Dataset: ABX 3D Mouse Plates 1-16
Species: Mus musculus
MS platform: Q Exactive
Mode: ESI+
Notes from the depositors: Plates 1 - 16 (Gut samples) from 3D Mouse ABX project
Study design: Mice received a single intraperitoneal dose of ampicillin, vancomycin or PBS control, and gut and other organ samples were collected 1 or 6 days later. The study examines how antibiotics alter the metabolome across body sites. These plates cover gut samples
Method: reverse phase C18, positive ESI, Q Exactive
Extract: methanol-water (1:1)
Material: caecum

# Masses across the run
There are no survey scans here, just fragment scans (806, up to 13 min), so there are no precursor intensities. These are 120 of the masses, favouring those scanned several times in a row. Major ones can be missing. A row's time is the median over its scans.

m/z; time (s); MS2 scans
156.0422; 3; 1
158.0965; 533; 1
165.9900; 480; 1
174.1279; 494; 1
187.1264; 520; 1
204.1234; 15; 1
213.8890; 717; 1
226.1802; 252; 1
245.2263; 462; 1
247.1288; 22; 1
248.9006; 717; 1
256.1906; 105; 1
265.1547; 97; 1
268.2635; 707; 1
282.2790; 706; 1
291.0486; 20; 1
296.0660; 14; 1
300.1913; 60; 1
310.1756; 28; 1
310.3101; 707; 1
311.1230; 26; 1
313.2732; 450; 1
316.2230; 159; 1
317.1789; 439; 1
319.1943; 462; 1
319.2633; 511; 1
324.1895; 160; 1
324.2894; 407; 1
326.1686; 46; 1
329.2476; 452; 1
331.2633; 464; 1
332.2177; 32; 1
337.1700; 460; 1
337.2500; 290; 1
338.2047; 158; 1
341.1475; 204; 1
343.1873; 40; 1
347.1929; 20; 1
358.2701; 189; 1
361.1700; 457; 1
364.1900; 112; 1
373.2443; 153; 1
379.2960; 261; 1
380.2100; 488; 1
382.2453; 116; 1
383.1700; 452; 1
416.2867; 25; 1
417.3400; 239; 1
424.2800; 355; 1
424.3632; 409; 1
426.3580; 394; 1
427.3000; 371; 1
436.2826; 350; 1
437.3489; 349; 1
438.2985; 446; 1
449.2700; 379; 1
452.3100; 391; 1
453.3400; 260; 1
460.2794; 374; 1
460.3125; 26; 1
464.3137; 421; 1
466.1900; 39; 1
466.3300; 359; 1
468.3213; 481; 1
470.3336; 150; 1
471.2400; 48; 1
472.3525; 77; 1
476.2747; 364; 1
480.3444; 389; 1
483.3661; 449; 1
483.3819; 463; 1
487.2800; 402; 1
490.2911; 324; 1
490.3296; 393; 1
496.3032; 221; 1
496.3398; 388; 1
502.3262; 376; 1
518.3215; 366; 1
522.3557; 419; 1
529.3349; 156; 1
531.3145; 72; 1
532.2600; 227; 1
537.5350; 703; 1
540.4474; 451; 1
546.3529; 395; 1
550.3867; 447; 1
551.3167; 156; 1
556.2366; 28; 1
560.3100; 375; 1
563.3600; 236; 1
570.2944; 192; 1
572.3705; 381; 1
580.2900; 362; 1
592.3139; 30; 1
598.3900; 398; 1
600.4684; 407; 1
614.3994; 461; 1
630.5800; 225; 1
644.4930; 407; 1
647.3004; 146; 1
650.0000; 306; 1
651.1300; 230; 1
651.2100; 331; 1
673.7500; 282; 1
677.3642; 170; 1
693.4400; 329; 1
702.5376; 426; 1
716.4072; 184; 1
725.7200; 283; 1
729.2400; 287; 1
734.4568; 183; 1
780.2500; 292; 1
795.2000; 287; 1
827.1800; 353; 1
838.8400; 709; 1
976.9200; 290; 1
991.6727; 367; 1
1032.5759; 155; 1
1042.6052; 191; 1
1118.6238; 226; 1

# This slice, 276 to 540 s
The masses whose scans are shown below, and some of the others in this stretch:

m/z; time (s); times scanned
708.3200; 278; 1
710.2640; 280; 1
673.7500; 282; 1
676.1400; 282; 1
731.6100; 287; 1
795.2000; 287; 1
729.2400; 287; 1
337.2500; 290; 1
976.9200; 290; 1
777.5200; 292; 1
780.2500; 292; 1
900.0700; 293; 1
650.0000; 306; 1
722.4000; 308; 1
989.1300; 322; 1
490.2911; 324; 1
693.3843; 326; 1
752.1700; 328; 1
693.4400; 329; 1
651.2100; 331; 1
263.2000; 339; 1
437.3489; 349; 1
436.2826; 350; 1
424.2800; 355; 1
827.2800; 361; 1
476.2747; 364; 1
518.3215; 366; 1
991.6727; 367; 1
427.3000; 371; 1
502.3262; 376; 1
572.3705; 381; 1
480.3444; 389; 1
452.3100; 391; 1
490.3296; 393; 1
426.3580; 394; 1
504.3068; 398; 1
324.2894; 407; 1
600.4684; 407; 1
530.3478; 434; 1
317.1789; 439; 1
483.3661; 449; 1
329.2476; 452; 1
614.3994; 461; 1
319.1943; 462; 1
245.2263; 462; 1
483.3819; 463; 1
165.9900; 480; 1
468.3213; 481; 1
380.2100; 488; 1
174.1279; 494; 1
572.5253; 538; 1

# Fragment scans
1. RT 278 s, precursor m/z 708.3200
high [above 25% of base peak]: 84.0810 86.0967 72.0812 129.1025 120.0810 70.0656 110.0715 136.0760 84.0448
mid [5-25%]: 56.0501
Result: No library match. No confident formula. Fragments with one fitting formula: 136.0760 C8H10NO+, 129.1025 C6H13N2O+, 120.0810 C8H10N+, 110.0715 C5H8N3+, 86.0967 C5H12N+, 84.0810 C5H10N+, 84.0448 C4H6NO+, 72.0812 C4H10N+, 70.0656 C4H8N+, 56.0501 C3H6N+. Commonly read as 136.0760 (tyrosine immonium), 120.0810 (phenylalanine immonium), 110.0715 (histidine immonium), though other structures fit.

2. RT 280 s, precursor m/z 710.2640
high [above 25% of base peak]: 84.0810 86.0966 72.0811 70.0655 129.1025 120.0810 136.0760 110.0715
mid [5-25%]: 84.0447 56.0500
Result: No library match. No confident formula. Fragments with one fitting formula: 136.0760 C8H10NO+, 129.1025 C6H13N2O+, 120.0810 C8H10N+, 110.0715 C5H8N3+, 86.0966 C5H12N+, 84.0810 C5H10N+, 84.0447 C4H6NO+, 72.0811 C4H10N+, 70.0655 C4H8N+, 56.0500 C3H6N+. Commonly read as 136.0760 (tyrosine immonium), 120.0810 (phenylalanine immonium), 110.0715 (histidine immonium), though other structures fit.

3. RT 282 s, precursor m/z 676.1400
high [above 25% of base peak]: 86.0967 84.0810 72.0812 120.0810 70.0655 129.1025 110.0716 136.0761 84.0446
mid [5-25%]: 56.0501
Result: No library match. No confident formula. Fragments with one fitting formula: 136.0761 C8H10NO+, 129.1025 C6H13N2O+, 120.0810 C8H10N+, 110.0716 C5H8N3+, 86.0967 C5H12N+, 84.0810 C5H10N+, 84.0446 C4H6NO+, 72.0812 C4H10N+, 70.0655 C4H8N+, 56.0501 C3H6N+. Commonly read as 136.0761 (tyrosine immonium), 120.0810 (phenylalanine immonium), 110.0716 (histidine immonium), though other structures fit.

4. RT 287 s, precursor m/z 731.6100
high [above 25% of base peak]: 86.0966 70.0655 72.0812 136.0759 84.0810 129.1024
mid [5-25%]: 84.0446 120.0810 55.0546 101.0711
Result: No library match. No confident formula. Fragments with one fitting formula: 136.0759 C8H10NO+, 129.1024 C6H13N2O+, 120.0810 C8H10N+, 101.0711 C4H9N2O+, 86.0966 C5H12N+, 84.0810 C5H10N+, 84.0446 C4H6NO+, 72.0812 C4H10N+, 70.0655 C4H8N+, 55.0546 C4H7+. Commonly read as 136.0759 (tyrosine immonium), 120.0810 (phenylalanine immonium), 86.0966 (leucine or isoleucine immonium), though other structures fit.

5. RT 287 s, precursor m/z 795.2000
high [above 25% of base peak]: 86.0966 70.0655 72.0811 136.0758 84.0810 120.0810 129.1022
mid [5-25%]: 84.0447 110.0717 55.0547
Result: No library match. No confident formula. Fragments with one fitting formula: 136.0758 C8H10NO+, 129.1022 C6H13N2O+, 120.0810 C8H10N+, 86.0966 C5H12N+, 84.0810 C5H10N+, 84.0447 C4H6NO+, 72.0811 C4H10N+, 70.0655 C4H8N+, 55.0547 C4H7+. Commonly read as 136.0758 (tyrosine immonium), 120.0810 (phenylalanine immonium), 86.0966 (leucine or isoleucine immonium), though other structures fit.

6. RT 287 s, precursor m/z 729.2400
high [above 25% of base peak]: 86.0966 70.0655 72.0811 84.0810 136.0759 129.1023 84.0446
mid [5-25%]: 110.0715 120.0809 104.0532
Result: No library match. No confident formula. Fragments with one fitting formula: 136.0759 C8H10NO+, 129.1023 C6H13N2O+, 120.0809 C8H10N+, 110.0715 C5H8N3+, 86.0966 C5H12N+, 84.0810 C5H10N+, 84.0446 C4H6NO+, 72.0811 C4H10N+, 70.0655 C4H8N+. Commonly read as 136.0759 (tyrosine immonium), 120.0809 (phenylalanine immonium), 110.0715 (histidine immonium), though other structures fit.

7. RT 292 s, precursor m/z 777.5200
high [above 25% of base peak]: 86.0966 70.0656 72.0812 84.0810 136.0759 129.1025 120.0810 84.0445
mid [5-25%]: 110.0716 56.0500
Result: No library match. No confident formula. Fragments with one fitting formula: 136.0759 C8H10NO+, 129.1025 C6H13N2O+, 120.0810 C8H10N+, 110.0716 C5H8N3+, 86.0966 C5H12N+, 84.0810 C5H10N+, 84.0445 C4H6NO+, 72.0812 C4H10N+, 70.0656 C4H8N+, 56.0500 C3H6N+. Commonly read as 136.0759 (tyrosine immonium), 120.0810 (phenylalanine immonium), 110.0716 (histidine immonium), though other structures fit.

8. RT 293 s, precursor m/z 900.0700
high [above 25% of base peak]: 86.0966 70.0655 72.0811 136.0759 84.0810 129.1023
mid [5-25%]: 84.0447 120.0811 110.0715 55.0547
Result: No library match. No confident formula. Fragments with one fitting formula: 136.0759 C8H10NO+, 129.1023 C6H13N2O+, 120.0811 C8H10N+, 110.0715 C5H8N3+, 86.0966 C5H12N+, 84.0810 C5H10N+, 84.0447 C4H6NO+, 72.0811 C4H10N+, 70.0655 C4H8N+, 55.0547 C4H7+. Commonly read as 136.0759 (tyrosine immonium), 86.0966 (leucine or isoleucine immonium), 84.0810 (lysine or pipecolate immonium), though other structures fit.

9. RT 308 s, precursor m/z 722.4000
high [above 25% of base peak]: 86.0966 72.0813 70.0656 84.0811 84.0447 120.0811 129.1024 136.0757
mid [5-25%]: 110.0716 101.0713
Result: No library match. No confident formula. Fragments with one fitting formula: 136.0757 C8H10NO+, 129.1024 C6H13N2O+, 120.0811 C8H10N+, 110.0716 C5H8N3+, 101.0713 C4H9N2O+, 86.0966 C5H12N+, 84.0811 C5H10N+, 84.0447 C4H6NO+, 72.0813 C4H10N+, 70.0656 C4H8N+. Commonly read as 136.0757 (tyrosine immonium), 120.0811 (phenylalanine immonium), 86.0966 (leucine or isoleucine immonium), though other structures fit.

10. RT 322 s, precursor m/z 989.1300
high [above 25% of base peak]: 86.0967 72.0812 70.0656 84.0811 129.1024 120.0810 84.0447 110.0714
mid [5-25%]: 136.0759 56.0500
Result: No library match. No confident formula. Fragments with one fitting formula: 136.0759 C8H10NO+, 129.1024 C6H13N2O+, 120.0810 C8H10N+, 110.0714 C5H8N3+, 86.0967 C5H12N+, 84.0811 C5H10N+, 84.0447 C4H6NO+, 72.0812 C4H10N+, 70.0656 C4H8N+, 56.0500 C3H6N+. Commonly read as 136.0759 (tyrosine immonium), 120.0810 (phenylalanine immonium), 110.0714 (histidine immonium), though other structures fit.

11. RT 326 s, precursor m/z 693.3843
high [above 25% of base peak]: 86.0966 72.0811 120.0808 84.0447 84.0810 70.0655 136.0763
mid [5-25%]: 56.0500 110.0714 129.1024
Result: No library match. No confident formula. Fragments with one fitting formula: 136.0763 C8H10NO+, 129.1024 C6H13N2O+, 120.0808 C8H10N+, 110.0714 C5H8N3+, 86.0966 C5H12N+, 84.0810 C5H10N+, 84.0447 C4H6NO+, 72.0811 C4H10N+, 70.0655 C4H8N+, 56.0500 C3H6N+. Commonly read as 136.0763 (tyrosine immonium), 120.0808 (phenylalanine immonium), 86.0966 (leucine or isoleucine immonium), though other structures fit.

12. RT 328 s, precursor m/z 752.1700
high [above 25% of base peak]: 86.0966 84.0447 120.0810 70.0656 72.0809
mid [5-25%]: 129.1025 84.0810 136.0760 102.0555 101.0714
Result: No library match. No confident formula. Fragments with one fitting formula: 136.0760 C8H10NO+, 129.1025 C6H13N2O+, 120.0810 C8H10N+, 102.0555 C4H8NO2+, 101.0714 C4H9N2O+, 86.0966 C5H12N+, 84.0810 C5H10N+, 84.0447 C4H6NO+, 72.0809 C4H10N+, 70.0656 C4H8N+. Commonly read as 120.0810 (phenylalanine immonium), 86.0966 (leucine or isoleucine immonium), 84.0810 (lysine or pipecolate immonium), though other structures fit.

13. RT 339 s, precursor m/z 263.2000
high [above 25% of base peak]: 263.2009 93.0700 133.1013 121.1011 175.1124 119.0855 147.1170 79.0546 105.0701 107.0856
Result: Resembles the [M+H]+ spectrum of FA 20:4 (m/z 305.2475); the precursor differs by -C3H6. Ion C17H27O2+, neutral C17H26O2. Suggests C3H6 fewer (shorter chain). The scaffold is a hypothesis.
Peak formulas, by exact mass: 263.2009 C17H27O2+ (precursor); 175.1124 C12H15O+ (loss of C5H12O); 147.1170 C11H15+ (loss of C6H12O2); 133.1013 C10H13+ (loss of C7H14O2); 121.1011 C9H13+ (loss of C8H14O2); 119.0855 C9H11+ (loss of C8H16O2); 107.0856 C8H11+ (loss of C9H16O2); 105.0701 C8H9+ (loss of C9H18O2); 93.0700 C7H9+ (loss of C10H18O2); 79.0546 C6H7+ (loss of C11H20O2)

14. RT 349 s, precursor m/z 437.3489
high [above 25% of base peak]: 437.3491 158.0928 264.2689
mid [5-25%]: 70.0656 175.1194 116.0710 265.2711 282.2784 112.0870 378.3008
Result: [M+H]+ of C24H44N4O3. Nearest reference: FA 18:2 amide of arginine; the fit is partial. Belongs to N-acyl amide.
Peak formulas, by exact mass: 437.3491 C24H45N4O3+ (precursor); 378.3008 C23H40NO3+ (loss of CH5N3); 175.1194 C6H15N4O2+; 158.0928 C6H12N3O2+; 116.0710 C5H10NO2+; 112.0870 C5H10N3+; 70.0656 C4H8N+

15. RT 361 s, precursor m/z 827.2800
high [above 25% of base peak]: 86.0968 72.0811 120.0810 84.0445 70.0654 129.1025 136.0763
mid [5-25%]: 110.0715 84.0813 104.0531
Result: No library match. No confident formula. Fragments with one fitting formula: 136.0763 C8H10NO+, 129.1025 C6H13N2O+, 120.0810 C8H10N+, 110.0715 C5H8N3+, 86.0968 C5H12N+, 84.0813 C5H10N+, 84.0445 C4H6NO+, 72.0811 C4H10N+, 70.0654 C4H8N+. Commonly read as 136.0763 (tyrosine immonium), 120.0810 (phenylalanine immonium), 86.0968 (leucine or isoleucine immonium), though other structures fit.

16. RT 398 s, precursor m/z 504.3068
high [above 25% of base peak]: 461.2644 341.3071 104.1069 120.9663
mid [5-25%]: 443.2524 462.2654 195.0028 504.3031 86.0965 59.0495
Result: Best ion formula, uncertain: C23H48NNaO7P+. This ion alone may not settle the call.
Peak formulas, by exact mass: 504.3031 C23H48NNaO7P+ (precursor); 461.2644 C21H43NaO7P+ (loss of C2H5N); 443.2524 C21H41NaO6P+ (loss of C2H7NO); 195.0028 C3H9NaO6P+; 104.1069 C5H14NO+; 86.0965 C5H12N+; 59.0495 C3H7O+

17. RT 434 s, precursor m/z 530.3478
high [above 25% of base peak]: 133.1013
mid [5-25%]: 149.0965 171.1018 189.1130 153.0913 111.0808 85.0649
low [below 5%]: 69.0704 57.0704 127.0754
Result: Composition C31H48NO6+; not identified further. Class: Benzene and substituted derivatives.
Peak formulas, by exact mass: 189.1130 C9H17O4+; 171.1018 C9H15O3+; 153.0913 C9H13O2+; 149.0965 C10H13O+; 133.1013 C10H13+; 111.0808 C7H11O+; 85.0649 C5H9O+; 69.0704 C5H9+

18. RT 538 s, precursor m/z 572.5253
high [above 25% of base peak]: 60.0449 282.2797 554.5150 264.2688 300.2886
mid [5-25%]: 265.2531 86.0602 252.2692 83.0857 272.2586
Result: Ion C34H70NO5+, likely [M+H]+ of C34H69NO5; structure open. Class: Sphingolipids.
Peak formulas, by exact mass: 554.5150 C34H68NO4+ (loss of H2O); 282.2797 C18H36NO+; 272.2586 C16H34NO2+; 265.2531 C18H33O+; 264.2688 C18H34N+; 252.2692 C17H34N+; 86.0602 C4H8NO+; 83.0857 C6H11+; 60.0449 C2H6NO+

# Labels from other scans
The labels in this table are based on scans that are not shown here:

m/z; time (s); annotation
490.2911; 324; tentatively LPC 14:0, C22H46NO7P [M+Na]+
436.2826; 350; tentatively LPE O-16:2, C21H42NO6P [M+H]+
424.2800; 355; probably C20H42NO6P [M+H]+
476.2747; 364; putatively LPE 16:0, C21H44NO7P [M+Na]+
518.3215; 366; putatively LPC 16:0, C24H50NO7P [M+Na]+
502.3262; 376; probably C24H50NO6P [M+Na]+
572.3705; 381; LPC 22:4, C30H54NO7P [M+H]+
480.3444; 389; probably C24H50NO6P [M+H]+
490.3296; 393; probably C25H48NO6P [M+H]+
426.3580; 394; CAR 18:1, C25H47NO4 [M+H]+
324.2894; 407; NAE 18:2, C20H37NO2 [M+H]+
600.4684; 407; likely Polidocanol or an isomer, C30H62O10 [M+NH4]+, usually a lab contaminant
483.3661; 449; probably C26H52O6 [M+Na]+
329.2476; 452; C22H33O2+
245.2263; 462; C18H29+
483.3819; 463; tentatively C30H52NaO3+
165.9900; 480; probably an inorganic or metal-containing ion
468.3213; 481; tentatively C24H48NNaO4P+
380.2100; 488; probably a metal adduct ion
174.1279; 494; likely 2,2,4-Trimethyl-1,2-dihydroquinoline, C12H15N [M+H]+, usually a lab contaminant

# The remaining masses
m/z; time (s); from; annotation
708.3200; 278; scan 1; unlabelled
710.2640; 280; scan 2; unlabelled
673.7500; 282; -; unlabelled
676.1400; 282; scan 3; unlabelled
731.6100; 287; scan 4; unlabelled
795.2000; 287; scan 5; unlabelled
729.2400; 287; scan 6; unlabelled
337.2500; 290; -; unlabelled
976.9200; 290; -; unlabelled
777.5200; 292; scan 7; unlabelled
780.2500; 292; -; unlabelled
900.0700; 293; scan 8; unlabelled
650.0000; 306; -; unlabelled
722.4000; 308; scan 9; unlabelled
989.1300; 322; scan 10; unlabelled
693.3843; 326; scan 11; unlabelled
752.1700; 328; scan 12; unlabelled
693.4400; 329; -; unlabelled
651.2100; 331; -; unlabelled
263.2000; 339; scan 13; probably C17H26O2 [M+H]+
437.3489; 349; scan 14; tentatively FA 18:2 amide of arginine or an isomer, C24H44N4O3 [M+H]+
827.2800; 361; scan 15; unlabelled
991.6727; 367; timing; probably [2M+H]+ of the molecule that gives 518.3215 (putatively LPC 16:0)
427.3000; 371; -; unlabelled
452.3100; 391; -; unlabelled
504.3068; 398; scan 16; tentatively C23H48NNaO7P+
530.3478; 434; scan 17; C31H48NO6+
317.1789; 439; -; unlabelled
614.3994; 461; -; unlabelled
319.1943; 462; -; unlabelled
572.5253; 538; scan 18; probably C34H69NO5 [M+H]+

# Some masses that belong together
- At 366 s, 2 masses probably come from one molecule, putatively LPC 16:0 (C24H50NO7P): 518.3215 [M+Na]+ and 991.6727 [2M+H]+.